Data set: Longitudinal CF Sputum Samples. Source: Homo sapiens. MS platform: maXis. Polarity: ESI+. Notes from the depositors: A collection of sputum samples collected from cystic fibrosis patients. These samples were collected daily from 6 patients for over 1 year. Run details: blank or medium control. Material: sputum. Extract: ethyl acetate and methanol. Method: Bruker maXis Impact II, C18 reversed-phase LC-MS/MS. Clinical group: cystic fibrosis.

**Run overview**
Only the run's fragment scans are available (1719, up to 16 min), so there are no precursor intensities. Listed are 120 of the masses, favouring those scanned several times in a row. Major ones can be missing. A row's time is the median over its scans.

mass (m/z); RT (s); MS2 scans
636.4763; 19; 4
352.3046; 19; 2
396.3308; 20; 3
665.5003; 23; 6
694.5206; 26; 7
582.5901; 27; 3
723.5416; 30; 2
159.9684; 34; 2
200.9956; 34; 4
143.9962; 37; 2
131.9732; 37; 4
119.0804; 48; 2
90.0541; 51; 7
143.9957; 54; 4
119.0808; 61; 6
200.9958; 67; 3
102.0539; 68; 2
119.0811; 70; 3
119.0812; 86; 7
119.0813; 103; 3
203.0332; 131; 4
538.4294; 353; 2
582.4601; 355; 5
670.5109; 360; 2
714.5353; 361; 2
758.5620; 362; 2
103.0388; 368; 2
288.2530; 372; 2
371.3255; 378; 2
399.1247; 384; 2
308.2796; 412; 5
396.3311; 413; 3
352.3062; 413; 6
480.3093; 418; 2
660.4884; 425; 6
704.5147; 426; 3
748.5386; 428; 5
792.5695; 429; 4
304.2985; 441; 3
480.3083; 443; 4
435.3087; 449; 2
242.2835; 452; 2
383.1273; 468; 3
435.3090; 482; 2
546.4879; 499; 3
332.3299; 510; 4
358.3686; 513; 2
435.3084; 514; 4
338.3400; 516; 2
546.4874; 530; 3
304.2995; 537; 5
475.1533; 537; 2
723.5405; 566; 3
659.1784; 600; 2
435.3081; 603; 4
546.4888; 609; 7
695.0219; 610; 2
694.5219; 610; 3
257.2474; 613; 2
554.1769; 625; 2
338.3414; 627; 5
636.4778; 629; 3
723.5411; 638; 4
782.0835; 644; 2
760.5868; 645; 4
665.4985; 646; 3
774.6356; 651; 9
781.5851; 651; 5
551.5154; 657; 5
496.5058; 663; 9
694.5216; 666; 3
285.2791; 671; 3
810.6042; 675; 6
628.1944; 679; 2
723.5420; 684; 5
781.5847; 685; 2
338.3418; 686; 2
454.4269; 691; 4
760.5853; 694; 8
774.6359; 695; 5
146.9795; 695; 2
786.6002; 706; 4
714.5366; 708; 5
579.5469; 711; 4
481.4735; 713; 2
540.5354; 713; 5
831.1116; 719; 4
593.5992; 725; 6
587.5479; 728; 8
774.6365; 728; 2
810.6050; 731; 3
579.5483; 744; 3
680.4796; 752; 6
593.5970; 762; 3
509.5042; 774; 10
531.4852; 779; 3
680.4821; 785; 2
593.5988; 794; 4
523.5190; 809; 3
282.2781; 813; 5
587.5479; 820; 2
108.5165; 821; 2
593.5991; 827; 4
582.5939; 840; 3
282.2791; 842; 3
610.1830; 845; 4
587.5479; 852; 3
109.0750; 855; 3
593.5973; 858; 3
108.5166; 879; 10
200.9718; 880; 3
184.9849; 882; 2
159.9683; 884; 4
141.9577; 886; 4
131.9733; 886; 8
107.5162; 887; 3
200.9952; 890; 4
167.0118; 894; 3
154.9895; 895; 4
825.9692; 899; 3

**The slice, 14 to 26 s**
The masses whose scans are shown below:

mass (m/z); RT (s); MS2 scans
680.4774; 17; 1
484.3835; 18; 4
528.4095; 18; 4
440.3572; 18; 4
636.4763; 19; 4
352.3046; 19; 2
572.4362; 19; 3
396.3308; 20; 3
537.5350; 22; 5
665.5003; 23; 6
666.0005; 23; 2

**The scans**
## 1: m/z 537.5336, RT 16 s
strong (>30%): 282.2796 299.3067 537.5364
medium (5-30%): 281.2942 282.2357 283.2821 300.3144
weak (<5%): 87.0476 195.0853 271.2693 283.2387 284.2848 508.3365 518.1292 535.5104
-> Likely formula C34H68N2O2 ([M+H]+, ion C34H69N2O2+). Confidence 0.96. Class: Fatty Acyls.
Chance of each structure for C34H68N2O2 [M+H]+:
N-[2-(hexadecanoylamino)ethyl]hexadecanamide, CCCCCCCCCCCCCCCC(=O)NCCNC(=O)CCCCCCCCCCCCCCC (38%)
none of these (62%)
Peak formulas, by exact mass:
m/z 281.2942 C18H37N2+
m/z 282.2796 C18H36NO+
m/z 299.3067 C18H39N2O+
m/z 537.5364 C34H69N2O2+ (precursor)

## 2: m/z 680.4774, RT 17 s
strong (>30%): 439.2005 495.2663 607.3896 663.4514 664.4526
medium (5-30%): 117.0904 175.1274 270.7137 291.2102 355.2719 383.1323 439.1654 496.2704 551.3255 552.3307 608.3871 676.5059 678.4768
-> Tentative composition C42H67NO4P+. Confidence 0.57.
Peak formulas, by exact mass:
m/z 439.2005 C26H32O4P+
m/z 495.2663 C30H40O4P+
m/z 551.3255 C34H48O4P+
m/z 607.3896 C38H56O4P+ (C4H11N lost)
m/z 608.3871 C37H55NO4P+ (C5H12 lost)
m/z 663.4514 C42H64O4P+ (NH3 lost)

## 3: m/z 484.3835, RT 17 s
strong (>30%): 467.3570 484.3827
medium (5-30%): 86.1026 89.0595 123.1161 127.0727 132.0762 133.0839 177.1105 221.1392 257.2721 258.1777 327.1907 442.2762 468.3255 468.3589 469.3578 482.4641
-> [M+NH4]+ of C24H50O8; a weak lead is CCCCCCCCCCOCCOCCOCCOCCOCCOCCOCCO or something close to it. Confidence 0.53. Class: Organooxygen compounds. A better scan would help confirm this.
Peak formulas, by exact mass:
m/z 89.0595 C4H9O2+
m/z 123.1161 C9H15+
m/z 177.1105 C8H17O4+
m/z 221.1392 C10H21O5+
m/z 467.3570 C24H51O8+ (NH3 lost)
m/z 484.3827 C24H54NO8+ (precursor)

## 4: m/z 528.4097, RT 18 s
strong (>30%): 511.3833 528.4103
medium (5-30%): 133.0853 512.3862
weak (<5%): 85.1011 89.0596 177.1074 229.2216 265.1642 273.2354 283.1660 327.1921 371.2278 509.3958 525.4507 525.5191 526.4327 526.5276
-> Likely formula C26H54O9 ([M+NH4]+, ion C26H58NO9+). Confidence 0.88. Class: Organooxygen compounds.
Chance of each structure for C26H54O9 [M+NH4]+:
CCCCCCCCCCOCCOCCOCCOCCOCCOCCOCCOCCO (49%)
CC(C)CCCCCCCOCCOCCOCCOCCOCCOCCOCCOCCO (5%)
none of these (46%)
Peak formulas, by exact mass:
m/z 85.1011 C6H13+
m/z 89.0596 C4H9O2+
m/z 133.0853 C6H13O3+
m/z 265.1642 C12H25O6+
m/z 371.2278 C16H35O9+
m/z 511.3833 C26H55O9+ (NH3 lost)
m/z 528.4103 C26H58NO9+ (precursor)

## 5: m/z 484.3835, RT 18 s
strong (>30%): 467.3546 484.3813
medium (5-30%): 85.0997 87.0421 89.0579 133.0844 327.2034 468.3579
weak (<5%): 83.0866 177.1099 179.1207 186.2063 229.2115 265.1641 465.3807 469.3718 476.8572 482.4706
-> Tentative composition C24H54NO8+. This spectrum alone may not be enough to confirm it. Confidence 0.53.
Chance of each structure for C24H50O8 [M+NH4]+:
CCCCCCCCCCC(O)COCCOCCOCCOCCOCCOCCO (22%)
none of these (78%)
Peak formulas, by exact mass:
m/z 83.0866 C6H11+
m/z 85.0997 C6H13+
m/z 133.0844 C6H13O3+
m/z 265.1641 C12H25O6+
m/z 327.2034 C14H31O8+
m/z 467.3546 C24H51O8+ (NH3 lost)
m/z 484.3813 C24H54NO8+ (precursor)

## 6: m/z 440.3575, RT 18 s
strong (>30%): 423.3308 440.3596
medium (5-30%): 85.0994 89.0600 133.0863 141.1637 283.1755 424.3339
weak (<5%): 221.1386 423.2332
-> [M+NH4]+ of C22H46O7; a weak lead is CCCCCCCCCCOCCOCCOCCOCCOCCOCCO or something close to it. Confidence 0.52. Class: Organooxygen compounds.
Chance of each structure for C22H46O7 [M+NH4]+:
CCCCCCCCCCOCCOCCOCCOCCOCCOCCO (41%)
CC(C)CCCCCCCOCCOCCOCCOCCOCCOCCO (5%)
CCCCCC(CCC)COCCOCCOCCOCCOCCOCCO (3%)
none of these (51%)
Peak formulas, by exact mass:
m/z 89.0600 C4H9O2+
m/z 133.0863 C6H13O3+
m/z 141.1637 C10H21+
m/z 283.1755 C12H27O7+
m/z 423.3308 C22H47O7+ (NH3 lost)
m/z 440.3596 C22H50NO7+ (precursor)

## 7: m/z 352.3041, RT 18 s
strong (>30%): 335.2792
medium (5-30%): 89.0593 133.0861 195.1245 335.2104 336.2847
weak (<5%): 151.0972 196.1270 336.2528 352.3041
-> Tentative composition C18H42NO5+. This spectrum alone may not be enough to confirm it. Confidence 0.54.
Chance of each structure for C18H38O5 [M+NH4]+:
2-[2-[2-(2-decoxyethoxy)ethoxy]ethoxy]ethanol, CCCCCCCCCCOCCOCCOCCOCCO (14%)
2-[2-[2-(2-decan-2-yloxyethoxy)ethoxy]ethoxy]ethanol, CCCCCCCCC(C)OCCOCCOCCOCCO (8%)
none of these (78%)
Peak formulas, by exact mass:
m/z 335.2792 C18H39O5+ (NH3 lost)
m/z 352.3041 C18H42NO5+ (precursor)

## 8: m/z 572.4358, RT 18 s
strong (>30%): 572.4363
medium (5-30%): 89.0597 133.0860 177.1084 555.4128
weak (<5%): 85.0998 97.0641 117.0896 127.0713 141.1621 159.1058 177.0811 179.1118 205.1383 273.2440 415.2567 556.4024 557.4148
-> Tentative composition C28H62NO10+. Confidence 0.57.
Chance of each structure for C28H58O10 [M+NH4]+:
CCCCCCCCCCOCCOCCOCCOCCOCCOCCOCCOCCOCCO (20%)
none of these (80%)
Peak formulas, by exact mass:
m/z 85.0998 C6H13+
m/z 89.0597 C4H9O2+
m/z 97.0641 C6H9O+
m/z 117.0896 C6H13O2+
m/z 133.0860 C6H13O3+
m/z 141.1621 C10H21+
m/z 555.4128 C28H59O10+ (NH3 lost)
m/z 556.4024 C27H58NO10+ (CH4 lost)
m/z 572.4363 C28H62NO10+ (precursor)

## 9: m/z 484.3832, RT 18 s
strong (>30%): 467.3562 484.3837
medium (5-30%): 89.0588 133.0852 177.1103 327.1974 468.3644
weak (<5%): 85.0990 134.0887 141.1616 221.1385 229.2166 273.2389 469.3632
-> [M+NH4]+ of C24H50O8; a weak lead is CCCCCCCCCCOCCOCCOCCOCCOCCOCCOCCO or something close to it. Confidence 0.58. Class: Organooxygen compounds.
Peak formulas, by exact mass:
m/z 89.0588 C4H9O2+
m/z 133.0852 C6H13O3+
m/z 177.1103 C8H17O4+
m/z 221.1385 C10H21O5+
m/z 229.2166 C14H29O2+
m/z 327.1974 C14H31O8+
m/z 467.3562 C24H51O8+ (NH3 lost)
m/z 484.3837 C24H54NO8+ (precursor)

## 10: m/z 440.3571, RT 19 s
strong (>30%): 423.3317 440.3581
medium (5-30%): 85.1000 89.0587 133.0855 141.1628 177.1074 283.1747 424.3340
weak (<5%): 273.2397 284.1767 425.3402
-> [M+NH4]+ of C22H46O7; a weak lead is CCCCCCCCCCOCCOCCOCCOCCOCCOCCO or something close to it. Confidence 0.52. Class: Organooxygen compounds.
Chance of each structure for C22H46O7 [M+NH4]+:
CCCCCCCCCCOCCOCCOCCOCCOCCOCCO (42%)
CC(C)CCCCCCCOCCOCCOCCOCCOCCOCCO (5%)
CCCCCC(CCC)COCCOCCOCCOCCOCCOCCO (3%)
none of these (50%)
Peak formulas, by exact mass:
m/z 85.1000 C6H13+
m/z 89.0587 C4H9O2+
m/z 133.0855 C6H13O3+
m/z 141.1628 C10H21+
m/z 283.1747 C12H27O7+
m/z 423.3317 C22H47O7+ (NH3 lost)
m/z 440.3581 C22H50NO7+ (precursor)

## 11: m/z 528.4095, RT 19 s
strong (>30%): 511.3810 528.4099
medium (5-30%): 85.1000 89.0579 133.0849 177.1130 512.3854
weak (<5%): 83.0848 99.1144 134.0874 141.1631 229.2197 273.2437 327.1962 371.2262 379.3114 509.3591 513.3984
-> [M+NH4]+ of C26H54O9; a weak lead is CCCCCCCCCCOCCOCCOCCOCCOCCOCCOCCOCCO or something close to it. Confidence 0.57. Class: Organooxygen compounds.
Peak formulas, by exact mass:
m/z 83.0848 C6H11+
m/z 85.1000 C6H13+
m/z 133.0849 C6H13O3+
m/z 141.1631 C10H21+
m/z 177.1130 C8H17O4+
m/z 273.2437 C16H33O3+
m/z 371.2262 C16H35O9+
m/z 511.3810 C26H55O9+ (NH3 lost)
m/z 528.4099 C26H58NO9+ (precursor)

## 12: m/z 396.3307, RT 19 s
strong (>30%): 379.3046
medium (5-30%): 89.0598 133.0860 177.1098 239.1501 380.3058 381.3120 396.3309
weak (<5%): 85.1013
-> [M+NH4]+ of C20H42O6; a weak lead is 2-[2-[2-[2-(2-decoxyethoxy)ethoxy]ethoxy]ethoxy]ethanol, CCCCCCCCCCOCCOCCOCCOCCOCCO or something close to it. Confidence 0.51. Class: Organooxygen compounds.
Chance of each structure for C20H42O6 [M+NH4]+:
2-[2-[2-[2-(2-decoxyethoxy)ethoxy]ethoxy]ethoxy]ethanol, CCCCCCCCCCOCCOCCOCCOCCOCCO (35%)
CC(C)CCCCCCCOCCOCCOCCOCCOCCO (11%)
CCCCCCC(C)CCOCCOCCOCCOCCOCCO (5%)
CCCCC(C)CCCCOCCOCCOCCOCCOCCO (5%)
CCCCCCCC(C)COCCOCCOCCOCCOCCO (5%)
none of these (39%)
Peak formulas, by exact mass:
m/z 89.0598 C4H9O2+
m/z 133.0860 C6H13O3+
m/z 239.1501 C10H23O6+
m/z 379.3046 C20H43O6+ (NH3 lost)
m/z 396.3309 C20H46NO6+ (precursor)

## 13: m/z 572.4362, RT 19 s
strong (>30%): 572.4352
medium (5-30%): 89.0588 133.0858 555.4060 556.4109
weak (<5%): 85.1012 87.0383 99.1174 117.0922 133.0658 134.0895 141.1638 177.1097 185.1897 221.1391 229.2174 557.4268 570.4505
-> Likely formula C28H58O10 ([M+NH4]+, ion C28H62NO10+). Confidence 0.74.
Chance of each structure for C28H58O10 [M+NH4]+:
CCCCCCCCCCOCCOCCOCCOCCOCCOCCOCCOCCOCCO (38%)
none of these (62%)
Peak formulas, by exact mass:
m/z 85.1012 C6H13+
m/z 89.0588 C4H9O2+
m/z 99.1174 C7H15+
m/z 117.0922 C6H13O2+
m/z 133.0658 C9H9O+
m/z 133.0858 C6H13O3+
m/z 141.1638 C10H21+
m/z 185.1897 C12H25O+
m/z 221.1391 C10H21O5+
m/z 229.2174 C14H29O2+
m/z 555.4060 C28H59O10+ (NH3 lost)
m/z 572.4352 C28H62NO10+ (precursor)

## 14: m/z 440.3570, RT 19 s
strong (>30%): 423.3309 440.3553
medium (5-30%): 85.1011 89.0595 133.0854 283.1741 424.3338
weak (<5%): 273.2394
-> [M+NH4]+ of C22H46O7; a weak lead is CCCCCCCCCCOCCOCCOCCOCCOCCOCCO or something close to it. Confidence 0.52. Class: Organooxygen compounds.
Chance of each structure for C22H46O7 [M+NH4]+:
CCCCCCCCCCOCCOCCOCCOCCOCCOCCO (42%)
CC(C)CCCCCCCOCCOCCOCCOCCOCCOCCO (5%)
CCCCCC(CCC)COCCOCCOCCOCCOCCOCCO (3%)
none of these (50%)
Peak formulas, by exact mass:
m/z 85.1011 C6H13+
m/z 89.0595 C4H9O2+
m/z 133.0854 C6H13O3+
m/z 283.1741 C12H27O7+
m/z 423.3309 C22H47O7+ (NH3 lost)
m/z 440.3553 C22H50NO7+ (precursor)

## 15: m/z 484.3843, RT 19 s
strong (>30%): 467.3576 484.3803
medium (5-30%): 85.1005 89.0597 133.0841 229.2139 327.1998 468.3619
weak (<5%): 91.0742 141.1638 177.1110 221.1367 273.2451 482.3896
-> [M+NH4]+ of C24H50O8; a weak lead is CCCCCCCCCCOCCOCCOCCOCCOCCOCCOCCO or something close to it. Confidence 0.57. Class: Organooxygen compounds.
Peak formulas, by exact mass:
m/z 85.1005 C6H13+
m/z 89.0597 C4H9O2+
m/z 133.0841 C6H13O3+
m/z 221.1367 C10H21O5+
m/z 229.2139 C14H29O2+
m/z 327.1998 C14H31O8+
m/z 467.3576 C24H51O8+ (NH3 lost)
m/z 484.3803 C24H54NO8+ (precursor)

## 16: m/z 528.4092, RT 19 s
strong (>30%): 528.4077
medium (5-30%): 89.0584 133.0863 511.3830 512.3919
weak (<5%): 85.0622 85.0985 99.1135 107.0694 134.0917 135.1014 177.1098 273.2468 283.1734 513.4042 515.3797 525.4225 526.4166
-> [M+NH4]+ of C26H54O9; a weak lead is CCCCCCCCCCOCCOCCOCCOCCOCCOCCOCCOCCO or something close to it. Confidence 0.51.
Peak formulas, by exact mass:
m/z 89.0584 C4H9O2+
m/z 107.0694 C4H11O3+
m/z 133.0863 C6H13O3+
m/z 135.1014 C6H15O3+
m/z 283.1734 C12H27O7+
m/z 511.3830 C26H55O9+ (NH3 lost)
m/z 528.4077 C26H58NO9+ (precursor)

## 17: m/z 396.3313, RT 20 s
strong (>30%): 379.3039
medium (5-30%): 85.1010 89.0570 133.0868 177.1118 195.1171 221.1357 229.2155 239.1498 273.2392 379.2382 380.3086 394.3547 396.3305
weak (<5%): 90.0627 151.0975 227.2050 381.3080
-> Mass differences fit NH3 to 379.3039. By mass alone: 85.1010 C6H13+.

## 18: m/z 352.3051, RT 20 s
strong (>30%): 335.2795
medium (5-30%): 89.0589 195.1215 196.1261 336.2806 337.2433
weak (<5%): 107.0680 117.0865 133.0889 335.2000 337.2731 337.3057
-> Tentative composition C18H42NO5+. This spectrum alone may not be enough to confirm it. Confidence 0.60.
Chance of each structure for C18H38O5 [M+NH4]+:
2-[2-[2-(2-decoxyethoxy)ethoxy]ethoxy]ethanol, CCCCCCCCCCOCCOCCOCCOCCO (17%)
2-[2-[2-(2-decan-2-yloxyethoxy)ethoxy]ethoxy]ethanol, CCCCCCCCC(C)OCCOCCOCCOCCO (10%)
none of these (73%)
Peak formulas, by exact mass:
m/z 195.1215 C8H19O5+
m/z 335.2795 C18H39O5+ (NH3 lost)

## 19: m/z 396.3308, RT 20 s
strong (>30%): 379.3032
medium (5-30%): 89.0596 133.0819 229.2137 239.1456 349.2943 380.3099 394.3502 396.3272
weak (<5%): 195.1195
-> Tentative composition C20H46NO6+. This spectrum alone may not be enough to confirm it. Confidence 0.61.
Chance of each structure for C20H42O6 [M+NH4]+:
2-[2-[2-[2-(2-decoxyethoxy)ethoxy]ethoxy]ethoxy]ethanol, CCCCCCCCCCOCCOCCOCCOCCOCCO (30%)
CCCCC(C)CCCCOCCOCCOCCOCCOCCO (3%)
none of these (67%)
Peak formulas, by exact mass:
m/z 89.0596 C4H9O2+
m/z 349.2943 C19H41O5+ (CH5NO lost)
m/z 379.3032 C20H43O6+ (NH3 lost)
m/z 396.3272 C20H46NO6+ (precursor)

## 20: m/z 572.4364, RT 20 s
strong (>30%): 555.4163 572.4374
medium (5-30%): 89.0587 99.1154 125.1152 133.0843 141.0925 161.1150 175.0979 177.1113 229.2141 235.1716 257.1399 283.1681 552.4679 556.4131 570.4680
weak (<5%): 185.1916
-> Tentative composition C28H62NO10+.

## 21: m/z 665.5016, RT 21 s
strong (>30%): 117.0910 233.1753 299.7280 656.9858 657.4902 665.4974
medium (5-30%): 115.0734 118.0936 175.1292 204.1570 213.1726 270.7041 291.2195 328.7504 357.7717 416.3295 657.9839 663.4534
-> Unknown.

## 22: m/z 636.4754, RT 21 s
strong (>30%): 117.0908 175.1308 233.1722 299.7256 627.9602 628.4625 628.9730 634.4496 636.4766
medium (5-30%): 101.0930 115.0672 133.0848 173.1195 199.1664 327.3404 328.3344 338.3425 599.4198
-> No confident match or formula.

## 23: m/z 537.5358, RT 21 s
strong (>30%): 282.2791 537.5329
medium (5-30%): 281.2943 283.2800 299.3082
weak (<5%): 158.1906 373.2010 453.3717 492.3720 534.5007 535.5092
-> [M+H]+ of C34H68N2O2; a weak lead is N-[2-(hexadecanoylamino)ethyl]hexadecanamide, CCCCCCCCCCCCCCCC(=O)NCCNC(=O)CCCCCCCCCCCCCCC or something close to it. Confidence 0.67. Class: Fatty Acyls. A better scan would help confirm this.
Peak formulas, by exact mass:
m/z 281.2943 C18H37N2+
m/z 282.2791 C18H36NO+
m/z 537.5329 C34H69N2O2+ (precursor)

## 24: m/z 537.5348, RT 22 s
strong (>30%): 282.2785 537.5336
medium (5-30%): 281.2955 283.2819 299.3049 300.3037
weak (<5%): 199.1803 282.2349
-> [M+H]+ of C34H68N2O2; a weak lead is N-[2-(hexadecanoylamino)ethyl]hexadecanamide, CCCCCCCCCCCCCCCC(=O)NCCNC(=O)CCCCCCCCCCCCCCC or something close to it. Confidence 0.50. Class: Fatty Acyls.
Chance of each structure for C34H68N2O2 [M+H]+:
N-[2-(hexadecanoylamino)ethyl]hexadecanamide, CCCCCCCCCCCCCCCC(=O)NCCNC(=O)CCCCCCCCCCCCCCC (38%)
none of these (62%)
Peak formulas, by exact mass:
m/z 199.1803 C11H23N2O+
m/z 281.2955 C18H37N2+
m/z 282.2785 C18H36NO+
m/z 299.3049 C18H39N2O+
m/z 537.5336 C34H69N2O2+ (precursor)

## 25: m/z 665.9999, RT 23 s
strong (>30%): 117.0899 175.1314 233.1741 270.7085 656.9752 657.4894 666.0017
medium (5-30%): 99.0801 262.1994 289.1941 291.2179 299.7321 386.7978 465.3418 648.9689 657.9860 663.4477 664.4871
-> Mass differences fit NH3 to 648.9689.

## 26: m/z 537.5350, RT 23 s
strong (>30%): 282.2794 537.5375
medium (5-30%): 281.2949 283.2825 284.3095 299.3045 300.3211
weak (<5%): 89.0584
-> Likely formula C34H68N2O2 ([M+H]+, ion C34H69N2O2+). Confidence 0.96. Class: Fatty Acyls.
Chance of each structure for C34H68N2O2 [M+H]+:
N-[2-(hexadecanoylamino)ethyl]hexadecanamide, CCCCCCCCCCCCCCCC(=O)NCCNC(=O)CCCCCCCCCCCCCCC (38%)
none of these (62%)
Peak formulas, by exact mass:
m/z 281.2949 C18H37N2+
m/z 282.2794 C18H36NO+
m/z 299.3045 C18H39N2O+
m/z 537.5375 C34H69N2O2+ (precursor)

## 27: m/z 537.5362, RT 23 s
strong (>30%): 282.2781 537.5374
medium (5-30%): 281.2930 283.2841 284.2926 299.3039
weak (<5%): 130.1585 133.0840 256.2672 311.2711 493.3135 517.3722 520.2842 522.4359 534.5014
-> [M+H]+ of C34H68N2O2; a weak lead is N-[2-(hexadecanoylamino)ethyl]hexadecanamide, CCCCCCCCCCCCCCCC(=O)NCCNC(=O)CCCCCCCCCCCCCCC or something close to it. Confidence 0.52. Class: Fatty Acyls.
Chance of each structure for C34H68N2O2 [M+H]+:
N-[2-(hexadecanoylamino)ethyl]hexadecanamide, CCCCCCCCCCCCCCCC(=O)NCCNC(=O)CCCCCCCCCCCCCCC (40%)
none of these (60%)
Peak formulas, by exact mass:
m/z 281.2930 C18H37N2+
m/z 282.2781 C18H36NO+
m/z 284.2926 C18H38NO+
m/z 299.3039 C18H39N2O+
m/z 537.5374 C34H69N2O2+ (precursor)

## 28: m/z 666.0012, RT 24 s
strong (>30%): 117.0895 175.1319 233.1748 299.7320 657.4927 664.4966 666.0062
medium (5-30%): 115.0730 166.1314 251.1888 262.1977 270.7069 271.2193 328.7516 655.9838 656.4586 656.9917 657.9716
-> No confident match or formula.

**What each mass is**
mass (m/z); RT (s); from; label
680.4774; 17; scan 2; tentatively C42H67NO4P+
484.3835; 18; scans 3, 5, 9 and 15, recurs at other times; tentatively CCCCCCCCCCOCCOCCOCCOCCOCCOCCOCCO or an isomer, C24H50O8 [M+NH4]+, usually a lab contaminant (perhaps background, or a peak's tail)
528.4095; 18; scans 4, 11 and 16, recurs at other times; tentatively CCCCCCCCCCOCCOCCOCCOCCOCCOCCOCCOCCO or an isomer, C26H54O9 [M+NH4]+, usually a lab contaminant (perhaps background, or a peak's tail)
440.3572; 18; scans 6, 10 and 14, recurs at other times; tentatively CCCCCCCCCCOCCOCCOCCOCCOCCOCCO or an isomer, C22H46O7 [M+NH4]+, usually a lab contaminant (perhaps background, or a peak's tail)
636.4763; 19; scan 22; no label
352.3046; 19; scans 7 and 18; tentatively C18H42NO5+
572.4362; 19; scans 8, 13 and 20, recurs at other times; probably C28H58O10 [M+NH4]+ (perhaps background, or a peak's tail)
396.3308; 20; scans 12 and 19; tentatively 2-[2-[2-[2-(2-decoxyethoxy)ethoxy]ethoxy]ethoxy]ethanol or an isomer, C20H42O6 [M+NH4]+, usually a lab contaminant
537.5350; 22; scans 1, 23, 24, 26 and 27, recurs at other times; tentatively N-[2-(hexadecanoylamino)ethyl]hexadecanamide or an isomer, C34H68N2O2 [M+H]+, usually a lab contaminant (perhaps background, or a peak's tail)
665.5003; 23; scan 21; no label
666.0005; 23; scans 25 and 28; no label